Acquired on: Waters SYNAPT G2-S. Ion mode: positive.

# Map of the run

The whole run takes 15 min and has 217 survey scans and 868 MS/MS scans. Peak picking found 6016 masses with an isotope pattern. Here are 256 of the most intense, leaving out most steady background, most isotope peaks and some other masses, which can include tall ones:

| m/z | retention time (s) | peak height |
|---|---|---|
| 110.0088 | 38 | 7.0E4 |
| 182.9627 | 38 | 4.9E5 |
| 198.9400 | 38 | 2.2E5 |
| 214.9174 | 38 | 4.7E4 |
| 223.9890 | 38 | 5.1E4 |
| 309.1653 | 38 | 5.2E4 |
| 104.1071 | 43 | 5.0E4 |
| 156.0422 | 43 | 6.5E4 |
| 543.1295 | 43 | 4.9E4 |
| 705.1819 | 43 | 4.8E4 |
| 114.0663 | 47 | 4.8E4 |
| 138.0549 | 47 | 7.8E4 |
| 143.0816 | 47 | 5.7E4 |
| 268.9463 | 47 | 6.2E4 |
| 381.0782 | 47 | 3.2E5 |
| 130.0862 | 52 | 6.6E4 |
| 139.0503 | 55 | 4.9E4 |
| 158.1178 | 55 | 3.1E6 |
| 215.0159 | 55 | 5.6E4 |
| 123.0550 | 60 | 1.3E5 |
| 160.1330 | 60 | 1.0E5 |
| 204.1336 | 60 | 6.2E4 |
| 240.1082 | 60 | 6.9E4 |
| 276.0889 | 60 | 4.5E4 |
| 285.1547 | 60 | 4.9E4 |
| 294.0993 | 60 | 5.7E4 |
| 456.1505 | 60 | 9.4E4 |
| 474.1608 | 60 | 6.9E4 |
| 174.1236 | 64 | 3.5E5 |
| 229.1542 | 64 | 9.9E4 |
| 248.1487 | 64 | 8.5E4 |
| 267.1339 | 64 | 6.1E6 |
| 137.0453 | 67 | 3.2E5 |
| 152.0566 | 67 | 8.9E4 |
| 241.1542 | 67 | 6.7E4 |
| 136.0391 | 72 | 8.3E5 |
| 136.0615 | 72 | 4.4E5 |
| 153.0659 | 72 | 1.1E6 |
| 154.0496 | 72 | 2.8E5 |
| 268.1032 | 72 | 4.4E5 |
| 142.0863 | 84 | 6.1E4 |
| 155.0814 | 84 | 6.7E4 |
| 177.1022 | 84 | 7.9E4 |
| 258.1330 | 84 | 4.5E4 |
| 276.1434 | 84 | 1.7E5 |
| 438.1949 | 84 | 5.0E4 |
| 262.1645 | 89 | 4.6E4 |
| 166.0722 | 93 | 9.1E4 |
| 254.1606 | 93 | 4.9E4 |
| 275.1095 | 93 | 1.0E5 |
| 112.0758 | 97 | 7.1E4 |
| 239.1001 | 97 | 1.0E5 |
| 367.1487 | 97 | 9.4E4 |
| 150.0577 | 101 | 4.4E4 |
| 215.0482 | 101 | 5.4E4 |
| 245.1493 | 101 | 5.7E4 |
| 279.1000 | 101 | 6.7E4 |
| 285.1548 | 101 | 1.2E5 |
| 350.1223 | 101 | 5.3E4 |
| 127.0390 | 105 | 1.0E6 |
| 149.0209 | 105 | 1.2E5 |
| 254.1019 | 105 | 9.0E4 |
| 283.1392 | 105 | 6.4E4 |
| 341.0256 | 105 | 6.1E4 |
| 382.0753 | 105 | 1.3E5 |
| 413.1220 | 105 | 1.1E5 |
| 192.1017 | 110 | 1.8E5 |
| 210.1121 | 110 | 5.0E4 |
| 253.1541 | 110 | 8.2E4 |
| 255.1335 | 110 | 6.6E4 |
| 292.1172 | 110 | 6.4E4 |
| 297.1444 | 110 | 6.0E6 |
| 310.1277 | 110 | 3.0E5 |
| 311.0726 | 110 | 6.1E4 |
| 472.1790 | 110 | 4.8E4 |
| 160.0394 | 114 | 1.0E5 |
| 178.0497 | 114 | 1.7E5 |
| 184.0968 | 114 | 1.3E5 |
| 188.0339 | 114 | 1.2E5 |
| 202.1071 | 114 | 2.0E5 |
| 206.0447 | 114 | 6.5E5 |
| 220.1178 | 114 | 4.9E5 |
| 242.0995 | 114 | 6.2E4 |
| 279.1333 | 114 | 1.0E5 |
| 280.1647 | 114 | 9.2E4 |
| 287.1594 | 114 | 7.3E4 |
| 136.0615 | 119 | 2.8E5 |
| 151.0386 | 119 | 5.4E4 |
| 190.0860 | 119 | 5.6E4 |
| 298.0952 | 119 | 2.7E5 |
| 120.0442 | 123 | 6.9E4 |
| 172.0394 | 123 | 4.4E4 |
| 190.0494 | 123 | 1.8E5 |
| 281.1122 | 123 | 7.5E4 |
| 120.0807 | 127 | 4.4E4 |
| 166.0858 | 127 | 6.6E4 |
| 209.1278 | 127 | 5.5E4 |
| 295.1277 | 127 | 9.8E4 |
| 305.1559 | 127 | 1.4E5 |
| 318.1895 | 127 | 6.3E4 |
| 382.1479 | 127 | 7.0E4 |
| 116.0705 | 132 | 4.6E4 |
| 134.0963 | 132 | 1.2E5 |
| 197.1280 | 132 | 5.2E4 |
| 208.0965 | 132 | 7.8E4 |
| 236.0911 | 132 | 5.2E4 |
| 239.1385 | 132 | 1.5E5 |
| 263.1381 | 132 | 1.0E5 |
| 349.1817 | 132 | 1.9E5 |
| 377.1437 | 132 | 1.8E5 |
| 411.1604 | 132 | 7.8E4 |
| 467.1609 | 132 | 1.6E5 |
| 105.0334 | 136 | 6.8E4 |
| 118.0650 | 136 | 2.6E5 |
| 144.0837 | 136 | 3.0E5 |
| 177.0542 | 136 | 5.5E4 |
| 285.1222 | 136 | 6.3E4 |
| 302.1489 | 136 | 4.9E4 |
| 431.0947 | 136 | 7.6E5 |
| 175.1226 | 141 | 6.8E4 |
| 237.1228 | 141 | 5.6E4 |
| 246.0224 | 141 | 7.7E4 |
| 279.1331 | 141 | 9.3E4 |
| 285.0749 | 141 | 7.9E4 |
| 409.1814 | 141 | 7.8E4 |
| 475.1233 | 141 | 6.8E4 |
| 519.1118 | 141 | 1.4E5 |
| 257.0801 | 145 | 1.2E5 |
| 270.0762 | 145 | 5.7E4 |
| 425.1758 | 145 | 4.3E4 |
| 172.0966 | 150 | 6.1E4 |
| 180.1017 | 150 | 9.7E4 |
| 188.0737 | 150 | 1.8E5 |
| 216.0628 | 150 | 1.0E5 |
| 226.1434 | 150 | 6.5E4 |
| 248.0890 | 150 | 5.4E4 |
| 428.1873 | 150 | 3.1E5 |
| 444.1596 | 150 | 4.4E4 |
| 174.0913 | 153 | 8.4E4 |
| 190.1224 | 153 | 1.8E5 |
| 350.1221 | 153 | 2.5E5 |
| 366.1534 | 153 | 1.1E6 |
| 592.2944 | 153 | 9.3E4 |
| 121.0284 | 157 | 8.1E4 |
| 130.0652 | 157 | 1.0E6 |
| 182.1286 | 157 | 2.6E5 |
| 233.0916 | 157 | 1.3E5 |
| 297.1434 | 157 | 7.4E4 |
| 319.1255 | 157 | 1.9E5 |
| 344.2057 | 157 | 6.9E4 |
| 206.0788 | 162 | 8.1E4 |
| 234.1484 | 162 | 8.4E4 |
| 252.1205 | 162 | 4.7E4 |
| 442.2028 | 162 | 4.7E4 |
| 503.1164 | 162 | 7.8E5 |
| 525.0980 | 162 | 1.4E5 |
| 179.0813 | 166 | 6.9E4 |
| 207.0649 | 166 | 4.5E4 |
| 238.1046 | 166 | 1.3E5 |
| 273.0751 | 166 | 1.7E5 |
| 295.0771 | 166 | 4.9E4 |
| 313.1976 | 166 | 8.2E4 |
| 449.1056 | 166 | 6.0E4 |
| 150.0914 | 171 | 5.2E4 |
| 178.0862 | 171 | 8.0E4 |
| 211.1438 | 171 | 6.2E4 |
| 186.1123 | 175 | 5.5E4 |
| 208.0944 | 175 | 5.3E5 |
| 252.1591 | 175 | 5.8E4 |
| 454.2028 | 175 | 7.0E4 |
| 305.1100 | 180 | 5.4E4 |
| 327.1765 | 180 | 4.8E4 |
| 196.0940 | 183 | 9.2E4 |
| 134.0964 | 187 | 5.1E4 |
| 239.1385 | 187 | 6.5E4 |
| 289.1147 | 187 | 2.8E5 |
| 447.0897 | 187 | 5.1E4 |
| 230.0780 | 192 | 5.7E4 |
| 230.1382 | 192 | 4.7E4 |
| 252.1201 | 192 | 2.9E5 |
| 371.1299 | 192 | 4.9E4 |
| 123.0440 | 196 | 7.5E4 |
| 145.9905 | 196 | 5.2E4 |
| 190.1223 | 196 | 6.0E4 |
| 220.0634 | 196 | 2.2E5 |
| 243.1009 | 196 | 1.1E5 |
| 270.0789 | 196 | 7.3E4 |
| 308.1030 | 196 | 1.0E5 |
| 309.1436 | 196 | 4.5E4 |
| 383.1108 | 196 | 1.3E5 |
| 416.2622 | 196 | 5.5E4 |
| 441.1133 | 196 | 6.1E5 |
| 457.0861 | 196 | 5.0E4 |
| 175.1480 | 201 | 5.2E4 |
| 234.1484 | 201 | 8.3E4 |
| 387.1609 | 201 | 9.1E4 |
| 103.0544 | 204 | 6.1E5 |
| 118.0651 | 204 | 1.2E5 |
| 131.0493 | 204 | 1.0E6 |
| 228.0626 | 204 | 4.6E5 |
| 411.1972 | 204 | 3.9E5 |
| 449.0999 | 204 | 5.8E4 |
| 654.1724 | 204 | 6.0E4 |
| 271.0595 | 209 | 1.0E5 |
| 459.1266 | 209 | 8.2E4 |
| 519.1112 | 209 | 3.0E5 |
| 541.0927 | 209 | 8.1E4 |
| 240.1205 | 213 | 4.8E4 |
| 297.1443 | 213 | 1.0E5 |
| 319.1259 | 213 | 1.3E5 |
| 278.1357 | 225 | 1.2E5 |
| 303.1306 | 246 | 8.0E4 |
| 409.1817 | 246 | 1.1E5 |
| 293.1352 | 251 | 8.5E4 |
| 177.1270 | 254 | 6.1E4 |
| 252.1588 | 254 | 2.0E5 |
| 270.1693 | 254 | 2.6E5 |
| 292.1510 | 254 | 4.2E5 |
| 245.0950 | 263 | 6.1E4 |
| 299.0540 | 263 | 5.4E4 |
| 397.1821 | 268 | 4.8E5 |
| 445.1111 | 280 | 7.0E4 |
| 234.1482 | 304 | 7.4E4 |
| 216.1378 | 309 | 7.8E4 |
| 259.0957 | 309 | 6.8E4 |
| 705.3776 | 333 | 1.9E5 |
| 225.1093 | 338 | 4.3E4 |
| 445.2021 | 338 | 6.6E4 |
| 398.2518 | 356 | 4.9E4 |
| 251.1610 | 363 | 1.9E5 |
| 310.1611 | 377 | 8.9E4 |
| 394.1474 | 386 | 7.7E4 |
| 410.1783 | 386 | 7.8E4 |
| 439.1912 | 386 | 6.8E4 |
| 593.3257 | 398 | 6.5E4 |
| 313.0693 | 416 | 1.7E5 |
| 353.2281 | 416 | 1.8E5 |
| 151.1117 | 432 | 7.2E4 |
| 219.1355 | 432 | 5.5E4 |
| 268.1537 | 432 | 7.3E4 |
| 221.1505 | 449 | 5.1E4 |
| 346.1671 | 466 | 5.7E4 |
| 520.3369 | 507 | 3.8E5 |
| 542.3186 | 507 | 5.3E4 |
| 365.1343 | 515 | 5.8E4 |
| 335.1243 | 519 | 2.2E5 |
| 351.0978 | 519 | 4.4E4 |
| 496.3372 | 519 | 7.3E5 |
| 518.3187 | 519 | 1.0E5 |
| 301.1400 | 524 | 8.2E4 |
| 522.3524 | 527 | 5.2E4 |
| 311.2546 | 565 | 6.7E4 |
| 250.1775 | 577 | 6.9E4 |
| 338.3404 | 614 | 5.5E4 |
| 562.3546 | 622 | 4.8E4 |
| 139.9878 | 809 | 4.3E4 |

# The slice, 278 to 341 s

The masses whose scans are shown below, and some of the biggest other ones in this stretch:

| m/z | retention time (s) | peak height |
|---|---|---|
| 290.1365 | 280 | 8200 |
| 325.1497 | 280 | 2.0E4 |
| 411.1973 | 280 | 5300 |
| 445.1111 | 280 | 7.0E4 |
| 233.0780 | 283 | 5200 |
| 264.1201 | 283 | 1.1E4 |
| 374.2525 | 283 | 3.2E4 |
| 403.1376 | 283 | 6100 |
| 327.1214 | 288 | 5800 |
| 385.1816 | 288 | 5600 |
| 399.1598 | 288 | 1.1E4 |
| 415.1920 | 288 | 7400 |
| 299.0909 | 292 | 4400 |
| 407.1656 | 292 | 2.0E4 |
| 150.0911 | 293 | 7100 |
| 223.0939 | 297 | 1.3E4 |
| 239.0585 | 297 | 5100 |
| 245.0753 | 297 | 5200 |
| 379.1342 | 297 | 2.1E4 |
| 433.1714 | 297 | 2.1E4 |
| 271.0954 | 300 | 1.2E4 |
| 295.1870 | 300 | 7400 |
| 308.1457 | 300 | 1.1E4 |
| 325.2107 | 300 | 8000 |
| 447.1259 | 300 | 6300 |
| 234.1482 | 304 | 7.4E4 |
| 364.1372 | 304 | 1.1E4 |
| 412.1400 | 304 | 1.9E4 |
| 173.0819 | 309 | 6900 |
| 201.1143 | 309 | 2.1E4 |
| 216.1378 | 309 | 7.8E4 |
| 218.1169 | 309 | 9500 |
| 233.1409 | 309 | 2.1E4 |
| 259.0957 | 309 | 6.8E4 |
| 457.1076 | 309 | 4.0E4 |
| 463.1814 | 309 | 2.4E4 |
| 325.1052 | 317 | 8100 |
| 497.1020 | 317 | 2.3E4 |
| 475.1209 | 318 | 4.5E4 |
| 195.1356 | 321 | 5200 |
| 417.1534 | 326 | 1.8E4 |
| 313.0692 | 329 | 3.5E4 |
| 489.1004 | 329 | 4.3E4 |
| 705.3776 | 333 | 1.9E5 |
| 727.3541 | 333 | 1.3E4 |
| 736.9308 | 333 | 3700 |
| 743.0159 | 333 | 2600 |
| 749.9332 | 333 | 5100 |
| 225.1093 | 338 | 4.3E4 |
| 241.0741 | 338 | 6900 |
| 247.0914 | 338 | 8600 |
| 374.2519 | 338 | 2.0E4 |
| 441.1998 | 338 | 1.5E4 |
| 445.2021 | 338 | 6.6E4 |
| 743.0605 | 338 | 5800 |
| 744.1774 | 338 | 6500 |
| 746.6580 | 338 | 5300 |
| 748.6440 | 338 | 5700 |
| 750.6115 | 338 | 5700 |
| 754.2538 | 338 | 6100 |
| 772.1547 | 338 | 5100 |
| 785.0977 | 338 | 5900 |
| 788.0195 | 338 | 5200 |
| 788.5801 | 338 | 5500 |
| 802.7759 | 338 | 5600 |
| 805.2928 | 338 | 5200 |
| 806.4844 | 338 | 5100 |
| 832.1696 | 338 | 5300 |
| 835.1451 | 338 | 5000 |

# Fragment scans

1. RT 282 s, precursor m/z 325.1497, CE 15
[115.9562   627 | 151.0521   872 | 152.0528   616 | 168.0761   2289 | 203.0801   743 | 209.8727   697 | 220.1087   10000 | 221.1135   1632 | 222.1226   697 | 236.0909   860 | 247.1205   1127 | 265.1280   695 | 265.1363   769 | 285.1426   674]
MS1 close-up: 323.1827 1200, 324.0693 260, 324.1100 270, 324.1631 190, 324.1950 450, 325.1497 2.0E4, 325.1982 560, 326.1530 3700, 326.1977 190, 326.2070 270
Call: Low-mass fragments fit 168.0761 C7H10N3O2+. Formula candidates: C14H21N4O5+, score 0.43. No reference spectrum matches.

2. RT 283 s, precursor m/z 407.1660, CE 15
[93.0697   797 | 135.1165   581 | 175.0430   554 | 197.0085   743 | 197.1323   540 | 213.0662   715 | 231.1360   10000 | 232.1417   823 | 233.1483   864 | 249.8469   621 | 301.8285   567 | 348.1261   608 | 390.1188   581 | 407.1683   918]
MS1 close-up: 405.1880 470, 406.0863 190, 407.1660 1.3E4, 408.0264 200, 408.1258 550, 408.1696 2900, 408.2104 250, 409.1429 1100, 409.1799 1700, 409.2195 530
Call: Neutral losses: C6H8O6 to 231.1360. Low-mass fragments fit 135.1165 C10H15+, 93.0697 C7H9+. No formula scored well. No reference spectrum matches.

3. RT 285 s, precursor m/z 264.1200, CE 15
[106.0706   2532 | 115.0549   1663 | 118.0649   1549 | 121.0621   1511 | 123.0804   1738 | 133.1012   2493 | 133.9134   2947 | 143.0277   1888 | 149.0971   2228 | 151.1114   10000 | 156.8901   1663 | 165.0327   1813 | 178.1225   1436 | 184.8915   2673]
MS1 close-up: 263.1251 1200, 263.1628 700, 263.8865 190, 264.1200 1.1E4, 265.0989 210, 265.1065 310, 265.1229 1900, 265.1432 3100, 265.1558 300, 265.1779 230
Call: Low-mass fragments fit 133.1012 C10H13+. No formula scored well. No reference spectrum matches.

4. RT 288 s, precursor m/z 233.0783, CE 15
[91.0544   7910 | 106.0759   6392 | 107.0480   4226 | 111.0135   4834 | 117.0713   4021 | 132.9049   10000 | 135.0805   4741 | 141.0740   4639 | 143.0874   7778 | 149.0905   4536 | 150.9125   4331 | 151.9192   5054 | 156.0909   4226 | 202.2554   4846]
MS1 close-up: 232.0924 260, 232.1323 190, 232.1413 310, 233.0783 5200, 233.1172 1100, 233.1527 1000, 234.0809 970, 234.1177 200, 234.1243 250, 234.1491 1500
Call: Likely inorganic or metal-containing ion. This scan alone may not settle the call. Confidence 0.78.

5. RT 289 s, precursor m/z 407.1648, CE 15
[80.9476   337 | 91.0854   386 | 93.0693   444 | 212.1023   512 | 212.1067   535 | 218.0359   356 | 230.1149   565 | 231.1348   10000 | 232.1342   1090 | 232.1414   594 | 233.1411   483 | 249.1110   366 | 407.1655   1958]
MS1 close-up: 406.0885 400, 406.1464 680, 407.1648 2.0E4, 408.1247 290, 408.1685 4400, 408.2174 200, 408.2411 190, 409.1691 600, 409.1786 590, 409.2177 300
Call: Neutral losses: C6H8O6 to 231.1348. Formula candidates: C16H27N2O10+, score 0.23. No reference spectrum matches.

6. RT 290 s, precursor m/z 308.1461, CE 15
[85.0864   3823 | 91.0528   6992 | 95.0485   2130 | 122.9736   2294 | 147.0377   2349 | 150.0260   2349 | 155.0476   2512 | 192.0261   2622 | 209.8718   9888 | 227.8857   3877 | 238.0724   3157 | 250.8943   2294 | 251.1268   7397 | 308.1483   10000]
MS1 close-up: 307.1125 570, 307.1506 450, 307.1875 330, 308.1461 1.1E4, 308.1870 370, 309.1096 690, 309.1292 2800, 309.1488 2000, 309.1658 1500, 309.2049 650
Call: No formula scored well. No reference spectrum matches.

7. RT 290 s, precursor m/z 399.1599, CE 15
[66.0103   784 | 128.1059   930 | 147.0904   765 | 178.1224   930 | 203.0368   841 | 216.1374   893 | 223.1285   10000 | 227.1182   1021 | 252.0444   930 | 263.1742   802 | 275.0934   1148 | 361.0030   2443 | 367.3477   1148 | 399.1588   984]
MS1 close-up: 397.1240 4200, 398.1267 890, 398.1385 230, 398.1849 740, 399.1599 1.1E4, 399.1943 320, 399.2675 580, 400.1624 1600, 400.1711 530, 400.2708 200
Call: Neutral losses: C6H8O6 to 223.1285. No formula scored well. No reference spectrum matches.

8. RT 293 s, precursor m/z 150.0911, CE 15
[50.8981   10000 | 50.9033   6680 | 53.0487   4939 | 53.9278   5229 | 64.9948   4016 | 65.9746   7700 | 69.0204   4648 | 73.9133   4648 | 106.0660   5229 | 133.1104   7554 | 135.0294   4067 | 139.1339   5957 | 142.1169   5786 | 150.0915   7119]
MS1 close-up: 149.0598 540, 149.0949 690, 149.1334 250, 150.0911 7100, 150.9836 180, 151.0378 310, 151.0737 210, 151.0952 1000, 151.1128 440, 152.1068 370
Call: Best ion formula, uncertain: C9H12NO+. Much of the strong signal is not assigned to this ion.

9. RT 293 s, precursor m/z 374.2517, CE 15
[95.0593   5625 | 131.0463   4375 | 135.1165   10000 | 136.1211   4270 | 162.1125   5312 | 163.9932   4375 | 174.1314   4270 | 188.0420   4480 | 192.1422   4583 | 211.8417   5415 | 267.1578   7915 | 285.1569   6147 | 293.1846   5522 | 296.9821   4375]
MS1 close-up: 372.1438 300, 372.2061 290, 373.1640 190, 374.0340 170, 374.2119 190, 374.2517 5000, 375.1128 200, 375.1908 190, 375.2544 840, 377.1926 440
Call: Low-mass fragments fit 135.1165 C10H15+. No formula scored well. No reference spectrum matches.

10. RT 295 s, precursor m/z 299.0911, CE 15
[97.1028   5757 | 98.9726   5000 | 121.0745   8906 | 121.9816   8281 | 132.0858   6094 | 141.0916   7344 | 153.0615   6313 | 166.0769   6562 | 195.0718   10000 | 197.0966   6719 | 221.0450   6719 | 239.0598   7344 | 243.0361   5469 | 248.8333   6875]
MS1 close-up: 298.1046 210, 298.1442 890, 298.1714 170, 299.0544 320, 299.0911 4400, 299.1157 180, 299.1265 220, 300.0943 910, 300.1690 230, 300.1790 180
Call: Best ion formula, uncertain: C17H15O5+. This scan alone may not settle the call. Much of the strong signal is not assigned to this ion.

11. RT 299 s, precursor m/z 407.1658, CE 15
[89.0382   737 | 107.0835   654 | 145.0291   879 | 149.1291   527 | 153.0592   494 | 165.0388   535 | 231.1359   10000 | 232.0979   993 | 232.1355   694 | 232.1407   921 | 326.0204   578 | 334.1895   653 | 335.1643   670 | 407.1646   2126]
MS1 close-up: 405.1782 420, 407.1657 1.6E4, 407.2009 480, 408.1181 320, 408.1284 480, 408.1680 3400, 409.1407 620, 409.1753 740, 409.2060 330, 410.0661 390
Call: Best ion formula, uncertain: C19H28NaO8+. Confidence 0.58.
Peak formulas, by exact mass: 89.0382 C7H5+; 145.0291 C9H5O2+; 165.0388 C5H9O6+; 231.1359 C13H20NaO2+ (loss of C6H8O6); 407.1646 precursor

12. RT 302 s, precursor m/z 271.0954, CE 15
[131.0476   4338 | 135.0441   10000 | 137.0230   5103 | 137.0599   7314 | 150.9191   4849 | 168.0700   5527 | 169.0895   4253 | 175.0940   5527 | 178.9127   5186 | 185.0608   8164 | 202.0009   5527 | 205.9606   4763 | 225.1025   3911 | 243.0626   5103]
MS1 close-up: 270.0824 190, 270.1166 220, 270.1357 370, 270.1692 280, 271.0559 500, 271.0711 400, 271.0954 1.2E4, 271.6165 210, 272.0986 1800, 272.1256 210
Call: Composition C16H15O4+; not identified further. Much of the strong signal is not assigned to this ion.

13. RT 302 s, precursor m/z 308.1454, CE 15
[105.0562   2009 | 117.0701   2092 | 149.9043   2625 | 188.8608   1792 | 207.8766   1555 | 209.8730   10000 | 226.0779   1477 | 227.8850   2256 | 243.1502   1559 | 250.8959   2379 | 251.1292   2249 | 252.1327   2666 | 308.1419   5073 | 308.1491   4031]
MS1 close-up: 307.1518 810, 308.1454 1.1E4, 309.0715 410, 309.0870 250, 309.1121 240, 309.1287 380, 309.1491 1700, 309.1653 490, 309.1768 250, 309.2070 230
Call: Best ion formula, uncertain: C14H23NNaO5+. This ion alone may not settle the call. Much of the strong signal is not assigned to this ion.

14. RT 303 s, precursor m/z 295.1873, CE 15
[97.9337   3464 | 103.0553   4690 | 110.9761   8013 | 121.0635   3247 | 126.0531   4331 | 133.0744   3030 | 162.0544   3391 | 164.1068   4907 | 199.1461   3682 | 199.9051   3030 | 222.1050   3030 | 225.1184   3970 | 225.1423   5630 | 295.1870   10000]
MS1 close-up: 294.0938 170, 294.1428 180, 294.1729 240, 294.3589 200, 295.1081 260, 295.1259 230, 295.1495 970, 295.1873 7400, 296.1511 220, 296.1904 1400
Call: No formula scored well. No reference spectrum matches.

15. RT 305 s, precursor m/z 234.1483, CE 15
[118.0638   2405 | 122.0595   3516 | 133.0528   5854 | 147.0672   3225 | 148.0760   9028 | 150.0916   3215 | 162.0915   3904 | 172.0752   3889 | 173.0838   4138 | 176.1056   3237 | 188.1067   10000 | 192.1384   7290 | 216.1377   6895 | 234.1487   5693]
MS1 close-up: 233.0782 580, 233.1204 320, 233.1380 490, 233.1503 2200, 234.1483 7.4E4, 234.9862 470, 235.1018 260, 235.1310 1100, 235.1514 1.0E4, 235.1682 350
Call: Composition C14H20NO2+; not identified further. Confidence 0.94.
Peak formulas, by exact mass: 122.0595 C7H8NO+ (loss of C7H12O); 133.0528 C8H7NO+•; 147.0672 C9H9NO+•; 148.0760 C9H10NO+ (loss of C5H10O); 150.0916 C9H12NO+ (loss of C5H8O); 162.0915 C10H12NO+ (loss of C4H8O); 172.0752 C11H10NO+; 173.0838 C11H11NO+•; 176.1056 C11H14NO+ (loss of C3H6O); 188.1067 C12H14NO+ (loss of C2H6O); 192.1384 C12H18NO+ (loss of C2H2O); 216.1377 C14H18NO+ (loss of H2O); 234.1487 precursor

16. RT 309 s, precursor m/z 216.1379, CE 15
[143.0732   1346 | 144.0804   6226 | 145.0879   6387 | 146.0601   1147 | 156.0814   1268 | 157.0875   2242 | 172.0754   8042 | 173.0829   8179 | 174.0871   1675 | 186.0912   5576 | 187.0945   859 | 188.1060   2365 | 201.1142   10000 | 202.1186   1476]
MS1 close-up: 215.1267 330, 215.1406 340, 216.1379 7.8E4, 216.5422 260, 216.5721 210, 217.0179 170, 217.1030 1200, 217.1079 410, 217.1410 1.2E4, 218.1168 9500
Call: Composition C14H18NO+; not identified further. Confidence 0.98.
Peak formulas, by exact mass: 143.0732 C10H9N+•; 144.0804 C10H10N+ (loss of C4H8O); 145.0879 C10H11N+•; 146.0601 C9H8NO+ (loss of C5H10); 156.0814 C11H10N+ (loss of C3H8O); 157.0875 C11H11N+•; 172.0754 C11H10NO+ (loss of C3H8); 173.0829 C11H11NO+•; 186.0912 C12H12NO+ (loss of C2H6); 188.1060 C12H14NO+ (loss of C2H4); 201.1142 C13H15NO+•

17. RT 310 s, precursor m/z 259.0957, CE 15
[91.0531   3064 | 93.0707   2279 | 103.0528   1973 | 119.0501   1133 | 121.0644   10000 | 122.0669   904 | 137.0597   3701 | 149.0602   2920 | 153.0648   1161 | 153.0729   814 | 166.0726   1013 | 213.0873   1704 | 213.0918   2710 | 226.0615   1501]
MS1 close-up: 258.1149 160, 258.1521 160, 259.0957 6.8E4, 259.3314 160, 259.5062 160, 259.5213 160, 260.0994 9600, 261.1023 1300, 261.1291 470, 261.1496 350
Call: Likely O-Desmethylangolensin, CC(C(=O)c1ccc(O)cc1O)c1ccc(O)cc1 (C15H14O4, [M+H]+). Confidence 0.80.
Peak formulas, by exact mass: 91.0531 C7H7+ benzyl/tropylium; 93.0707 C7H9+ (loss of C8H6O4); 121.0644 C8H9O+ from *C(C)c1ccc(O)cc1; 137.0597 C8H9O2+ (loss of C7H6O2); 149.0602 C9H9O2+ from *C(=O)C(C)c1ccc(O)cc1; 213.0918 C14H13O2+ (loss of CH2O2); 226.0615 C14H10O3+•
Ranked candidates for C15H14O4 [M+H]+: O-Desmethylangolensin, CC(C(=O)c1ccc(O)cc1O)c1ccc(O)cc1, p=0.80; not listed, p=0.20

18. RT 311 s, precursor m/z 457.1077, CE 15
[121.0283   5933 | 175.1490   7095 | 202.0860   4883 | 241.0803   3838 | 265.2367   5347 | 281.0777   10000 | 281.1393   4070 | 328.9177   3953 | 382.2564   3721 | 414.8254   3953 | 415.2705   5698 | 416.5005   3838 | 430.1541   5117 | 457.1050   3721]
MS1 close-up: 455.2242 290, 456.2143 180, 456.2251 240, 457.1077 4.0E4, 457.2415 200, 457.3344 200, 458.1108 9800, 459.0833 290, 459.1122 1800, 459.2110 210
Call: Best ion formula, uncertain: C21H22NaO10+. This scan alone may not settle the call. Much of the strong signal is not assigned to this ion.

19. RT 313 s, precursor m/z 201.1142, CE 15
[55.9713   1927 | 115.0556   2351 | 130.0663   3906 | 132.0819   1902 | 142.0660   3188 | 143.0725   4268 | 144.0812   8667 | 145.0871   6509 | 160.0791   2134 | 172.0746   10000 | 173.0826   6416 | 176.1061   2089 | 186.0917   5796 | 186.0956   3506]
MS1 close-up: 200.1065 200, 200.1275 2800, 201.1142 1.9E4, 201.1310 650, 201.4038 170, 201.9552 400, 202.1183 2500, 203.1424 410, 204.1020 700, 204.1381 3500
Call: Elutes with scan 16, whose fragments include this mass, so it may be a piece broken off in the ion source. Without that clue: Neutral losses: C2H4 to 173.0826. Low-mass fragments fit 144.0812 C10H10N+, 142.0660 C10H8N+. No formula scored well. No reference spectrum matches.

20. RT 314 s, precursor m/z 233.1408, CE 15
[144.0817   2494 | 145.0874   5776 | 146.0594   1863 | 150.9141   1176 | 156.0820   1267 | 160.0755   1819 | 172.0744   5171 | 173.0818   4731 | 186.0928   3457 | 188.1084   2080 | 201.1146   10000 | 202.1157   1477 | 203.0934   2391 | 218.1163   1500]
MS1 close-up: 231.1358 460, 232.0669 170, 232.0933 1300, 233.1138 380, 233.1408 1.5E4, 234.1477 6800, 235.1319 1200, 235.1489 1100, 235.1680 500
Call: Neutral losses: CH4O to 201.1146. Low-mass fragments fit 144.0817 C10H10N+. No formula scored well. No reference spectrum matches.

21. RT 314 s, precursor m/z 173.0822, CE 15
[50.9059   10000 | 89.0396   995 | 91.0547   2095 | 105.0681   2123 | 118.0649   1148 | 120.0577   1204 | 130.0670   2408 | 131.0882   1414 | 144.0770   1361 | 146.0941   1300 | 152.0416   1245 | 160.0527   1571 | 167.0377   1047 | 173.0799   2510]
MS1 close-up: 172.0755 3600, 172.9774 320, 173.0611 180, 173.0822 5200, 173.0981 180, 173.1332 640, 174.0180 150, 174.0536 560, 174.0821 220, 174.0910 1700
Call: Elutes with scan 16, which has this ion among its fragments, so it may be a piece broken off in the ion source. From this scan alone: Low-mass fragments fit 118.0649 C8H8N+. No formula scored well. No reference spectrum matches.

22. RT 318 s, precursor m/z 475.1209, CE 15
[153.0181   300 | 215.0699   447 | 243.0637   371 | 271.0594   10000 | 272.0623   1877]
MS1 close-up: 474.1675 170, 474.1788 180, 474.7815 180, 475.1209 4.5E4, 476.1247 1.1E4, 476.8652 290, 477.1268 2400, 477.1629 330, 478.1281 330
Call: [M+H]+ of C23H22O11; probably Apigenin 7-O-(6''-O-acetylglucoside), CC(=O)OCC1OC(Oc2cc(O)c3c(=O)cc(-c4ccc(O)cc4)oc3c2)C(O)C(O)C1O or a near isomer. Confidence 0.71.
Peak formulas, by exact mass: 215.0699 C13H11O3+; 271.0594 C15H11O5+

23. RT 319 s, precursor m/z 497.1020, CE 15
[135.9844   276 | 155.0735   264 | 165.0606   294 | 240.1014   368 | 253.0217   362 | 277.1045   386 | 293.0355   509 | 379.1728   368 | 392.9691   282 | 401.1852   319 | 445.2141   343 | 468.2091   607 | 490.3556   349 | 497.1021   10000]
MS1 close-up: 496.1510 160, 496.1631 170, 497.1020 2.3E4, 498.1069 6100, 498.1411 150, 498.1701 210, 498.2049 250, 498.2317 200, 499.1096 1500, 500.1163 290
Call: Composition C23H22NaO11+; not identified further. This ion alone may not settle the call.

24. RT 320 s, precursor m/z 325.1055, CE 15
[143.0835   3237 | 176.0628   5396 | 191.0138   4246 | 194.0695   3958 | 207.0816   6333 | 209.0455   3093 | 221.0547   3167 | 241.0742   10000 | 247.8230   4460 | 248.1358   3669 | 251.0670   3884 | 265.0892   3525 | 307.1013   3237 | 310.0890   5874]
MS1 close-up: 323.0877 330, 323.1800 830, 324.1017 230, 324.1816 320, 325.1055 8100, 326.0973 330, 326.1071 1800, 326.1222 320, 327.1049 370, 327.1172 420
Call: Best ion formula, uncertain: C19H17O5+. May be an in-source fragment. Much of the strong signal is not assigned to this ion.

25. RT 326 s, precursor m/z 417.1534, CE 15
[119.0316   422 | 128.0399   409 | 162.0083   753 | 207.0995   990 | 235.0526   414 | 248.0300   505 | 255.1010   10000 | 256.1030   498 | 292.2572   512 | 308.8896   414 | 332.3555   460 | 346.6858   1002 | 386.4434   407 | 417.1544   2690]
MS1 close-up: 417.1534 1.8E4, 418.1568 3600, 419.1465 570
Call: Best ion formula, uncertain: C22H25O8+. Confidence 0.53.
Peak formulas, by exact mass: 255.1010 C16H15O3+ (loss of C6H10O5); 417.1544 precursor

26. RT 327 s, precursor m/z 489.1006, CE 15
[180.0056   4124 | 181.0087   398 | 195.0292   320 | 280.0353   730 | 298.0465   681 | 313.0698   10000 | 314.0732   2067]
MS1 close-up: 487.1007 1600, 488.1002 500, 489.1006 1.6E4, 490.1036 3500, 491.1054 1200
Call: Likely formula C23H20O12 ([M+H]+, ion C23H21O12+). Confidence 0.98.
Peak formulas, by exact mass: 313.0698 C17H13O6+ (loss of C6H8O6)
Ranked candidates for C23H20O12 [M+H]+: COc1c2c(cc3occ(-c4ccccc4OC4OC(C(=O)O)C(O)C(O)C4O)c(=O)c13)OCO2 (in silico), p=0.10; not listed, p=0.90

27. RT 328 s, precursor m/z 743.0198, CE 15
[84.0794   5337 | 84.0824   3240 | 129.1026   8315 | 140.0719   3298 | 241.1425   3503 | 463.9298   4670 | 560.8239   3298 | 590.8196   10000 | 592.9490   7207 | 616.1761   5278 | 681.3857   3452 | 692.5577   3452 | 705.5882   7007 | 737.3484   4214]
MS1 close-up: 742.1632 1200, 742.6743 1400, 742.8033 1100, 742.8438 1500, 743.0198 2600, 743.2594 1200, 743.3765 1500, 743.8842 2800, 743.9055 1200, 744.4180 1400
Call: Low-mass fragments fit 129.1026 C6H13N2O+. No formula scored well. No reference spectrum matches. The spectrum may be mixed.

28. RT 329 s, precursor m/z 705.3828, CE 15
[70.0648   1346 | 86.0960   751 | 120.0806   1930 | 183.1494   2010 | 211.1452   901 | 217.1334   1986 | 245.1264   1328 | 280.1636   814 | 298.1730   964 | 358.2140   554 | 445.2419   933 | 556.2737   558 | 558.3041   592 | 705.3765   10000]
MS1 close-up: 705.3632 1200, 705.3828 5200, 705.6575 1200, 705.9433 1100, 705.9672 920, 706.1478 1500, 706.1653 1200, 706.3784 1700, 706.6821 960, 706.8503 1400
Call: Low-mass fragments fit 120.0806 C8H10N+, 86.0960 C5H12N+, 70.0648 C4H8N+. No formula scored well. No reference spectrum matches. The spectrum may be mixed.

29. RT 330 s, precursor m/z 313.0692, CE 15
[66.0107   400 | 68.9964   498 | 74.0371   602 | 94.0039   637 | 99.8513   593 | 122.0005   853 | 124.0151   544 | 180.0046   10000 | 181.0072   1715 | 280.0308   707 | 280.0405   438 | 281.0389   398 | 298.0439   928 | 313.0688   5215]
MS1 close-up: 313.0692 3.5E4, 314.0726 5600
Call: Appears at about the same time as scan 26, whose fragments include this mass, so it may be a piece broken off in the ion source. Going by this scan only: Likely formula C17H12O6 ([M+H]+, ion C17H13O6+). Confidence 0.94.
Peak formulas, by exact mass: 68.9964 C3HO2+; 313.0688 precursor
Ranked candidates for C17H12O6 [M+H]+: Betavulgarin, COc1c2c(cc3occ(-c4ccccc4O)c(=O)c13)OCO2, p=0.19; Irisone A, COc1ccccc1-c1coc2cc3c(c(O)c2c1=O)OCO3, p=0.05; COc1c2c(cc3oc(-c4ccccc4O)cc(=O)c13)OCO2 (in silico), p=0.04; not listed, p=0.72

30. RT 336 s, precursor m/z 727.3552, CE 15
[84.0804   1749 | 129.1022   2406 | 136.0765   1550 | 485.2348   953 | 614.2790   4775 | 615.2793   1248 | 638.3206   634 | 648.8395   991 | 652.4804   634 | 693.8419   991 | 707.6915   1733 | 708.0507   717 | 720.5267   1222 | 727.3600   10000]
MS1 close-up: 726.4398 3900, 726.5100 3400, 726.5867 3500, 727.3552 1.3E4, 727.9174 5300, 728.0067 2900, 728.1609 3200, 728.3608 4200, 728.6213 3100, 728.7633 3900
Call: Low-mass fragments fit 136.0765 C8H10NO+, 84.0804 C5H10N+. No formula scored well. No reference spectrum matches. The spectrum may be mixed.

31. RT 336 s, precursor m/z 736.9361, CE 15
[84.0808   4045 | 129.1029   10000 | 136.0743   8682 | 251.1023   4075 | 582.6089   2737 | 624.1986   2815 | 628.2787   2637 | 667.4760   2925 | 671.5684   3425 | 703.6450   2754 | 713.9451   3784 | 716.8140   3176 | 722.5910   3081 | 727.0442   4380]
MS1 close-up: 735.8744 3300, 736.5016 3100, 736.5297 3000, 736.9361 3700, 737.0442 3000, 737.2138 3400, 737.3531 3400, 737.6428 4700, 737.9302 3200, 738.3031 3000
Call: Low-mass fragments fit 129.1029 C6H13N2O+, 84.0808 C5H10N+. No formula scored well. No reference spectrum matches. The spectrum may be mixed.

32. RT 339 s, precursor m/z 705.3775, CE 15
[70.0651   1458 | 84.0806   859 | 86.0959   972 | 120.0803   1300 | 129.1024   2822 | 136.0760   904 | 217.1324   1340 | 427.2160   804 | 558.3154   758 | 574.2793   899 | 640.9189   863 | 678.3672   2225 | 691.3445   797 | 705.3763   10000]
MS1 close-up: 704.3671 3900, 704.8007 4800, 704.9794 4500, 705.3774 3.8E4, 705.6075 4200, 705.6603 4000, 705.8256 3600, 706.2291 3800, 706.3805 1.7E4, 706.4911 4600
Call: Neutral losses: HCN to 678.3672. Low-mass fragments fit 136.0760 C8H10NO+, 129.1024 C6H13N2O+, 120.0803 C8H10N+, 86.0959 C5H12N+, 84.0806 C5H10N+, 70.0651 C4H8N+. Formula candidates: C33H57N2O14+, score 0.21. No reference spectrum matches. The spectrum may be mixed.

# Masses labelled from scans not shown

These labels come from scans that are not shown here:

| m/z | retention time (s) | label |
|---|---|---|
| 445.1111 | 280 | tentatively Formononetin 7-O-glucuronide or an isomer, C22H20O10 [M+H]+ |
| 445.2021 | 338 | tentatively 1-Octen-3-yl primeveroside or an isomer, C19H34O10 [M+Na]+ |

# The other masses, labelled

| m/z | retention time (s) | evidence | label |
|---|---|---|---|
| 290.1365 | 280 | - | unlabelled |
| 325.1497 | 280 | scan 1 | unlabelled |
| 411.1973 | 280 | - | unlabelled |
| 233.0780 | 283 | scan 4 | probably an inorganic or metal-containing ion |
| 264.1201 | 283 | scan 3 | unlabelled |
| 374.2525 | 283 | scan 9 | unlabelled |
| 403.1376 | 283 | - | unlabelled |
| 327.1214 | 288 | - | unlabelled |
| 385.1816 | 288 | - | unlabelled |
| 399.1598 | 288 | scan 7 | unlabelled |
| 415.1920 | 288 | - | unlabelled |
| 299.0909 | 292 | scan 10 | tentatively C17H15O5+ (the spectrum may be mixed) |
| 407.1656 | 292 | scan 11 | tentatively C19H28NaO8+ |
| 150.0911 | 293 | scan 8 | tentatively C9H12NO+ (the spectrum may be mixed) |
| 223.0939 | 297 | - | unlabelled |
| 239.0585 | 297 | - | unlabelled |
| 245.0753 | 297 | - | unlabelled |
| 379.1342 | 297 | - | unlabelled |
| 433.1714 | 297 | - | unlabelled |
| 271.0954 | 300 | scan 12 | probably C16H15O4+ (the spectrum may be mixed) |
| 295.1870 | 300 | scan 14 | unlabelled |
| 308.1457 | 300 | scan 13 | tentatively C14H23NNaO5+ (the spectrum may be mixed) |
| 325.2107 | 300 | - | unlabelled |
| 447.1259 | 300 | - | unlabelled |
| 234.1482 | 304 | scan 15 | C14H20NO2+ |
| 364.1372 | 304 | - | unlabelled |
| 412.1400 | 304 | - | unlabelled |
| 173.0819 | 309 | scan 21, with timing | probably an in-source fragment of the molecule that gives 216.1378 (C14H18NO+) |
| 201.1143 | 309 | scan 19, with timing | probably an in-source fragment of the molecule that gives 216.1378 (C14H18NO+) |
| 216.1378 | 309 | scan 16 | C14H18NO+ |
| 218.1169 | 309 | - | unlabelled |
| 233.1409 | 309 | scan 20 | unlabelled |
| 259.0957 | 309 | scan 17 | likely O-Desmethylangolensin, C15H14O4 [M+H]+ |
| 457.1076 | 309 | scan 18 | tentatively C21H22NaO10+ (the spectrum may be mixed) |
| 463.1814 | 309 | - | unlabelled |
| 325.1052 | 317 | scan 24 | tentatively C19H17O5+ (the spectrum may be mixed) |
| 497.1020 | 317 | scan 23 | probably C23H22NaO11+ |
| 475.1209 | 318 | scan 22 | likely Apigenin 7-O-(6''-O-acetylglucoside) or an isomer, C23H22O11 [M+H]+ |
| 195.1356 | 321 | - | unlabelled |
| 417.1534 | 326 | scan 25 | tentatively C22H25O8+ |
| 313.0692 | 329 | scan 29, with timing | C17H13O6+, probably an in-source fragment of the molecule that gives 489.1004 (C23H20O12) |
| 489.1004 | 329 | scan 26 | probably C23H20O12 [M+H]+ |
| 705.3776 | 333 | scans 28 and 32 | unlabelled |
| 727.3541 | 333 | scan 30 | unlabelled |
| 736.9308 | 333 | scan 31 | unlabelled |
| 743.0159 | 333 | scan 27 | unlabelled |
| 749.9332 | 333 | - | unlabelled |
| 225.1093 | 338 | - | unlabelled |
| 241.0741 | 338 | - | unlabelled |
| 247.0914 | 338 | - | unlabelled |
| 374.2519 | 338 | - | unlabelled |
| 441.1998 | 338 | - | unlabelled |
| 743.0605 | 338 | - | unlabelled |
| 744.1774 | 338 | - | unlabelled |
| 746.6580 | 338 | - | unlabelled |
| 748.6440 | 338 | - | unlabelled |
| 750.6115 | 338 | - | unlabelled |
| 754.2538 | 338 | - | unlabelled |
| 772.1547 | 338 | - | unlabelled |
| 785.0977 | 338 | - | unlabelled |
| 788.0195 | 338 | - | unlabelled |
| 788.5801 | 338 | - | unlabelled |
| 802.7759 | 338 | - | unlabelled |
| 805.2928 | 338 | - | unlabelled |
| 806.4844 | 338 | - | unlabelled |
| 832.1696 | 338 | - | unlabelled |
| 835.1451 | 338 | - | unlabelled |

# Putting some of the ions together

- At 329 s, 2 masses probably come from one molecule, C23H20O12: 489.1004 [M+H]+ and 313.0692 fragment.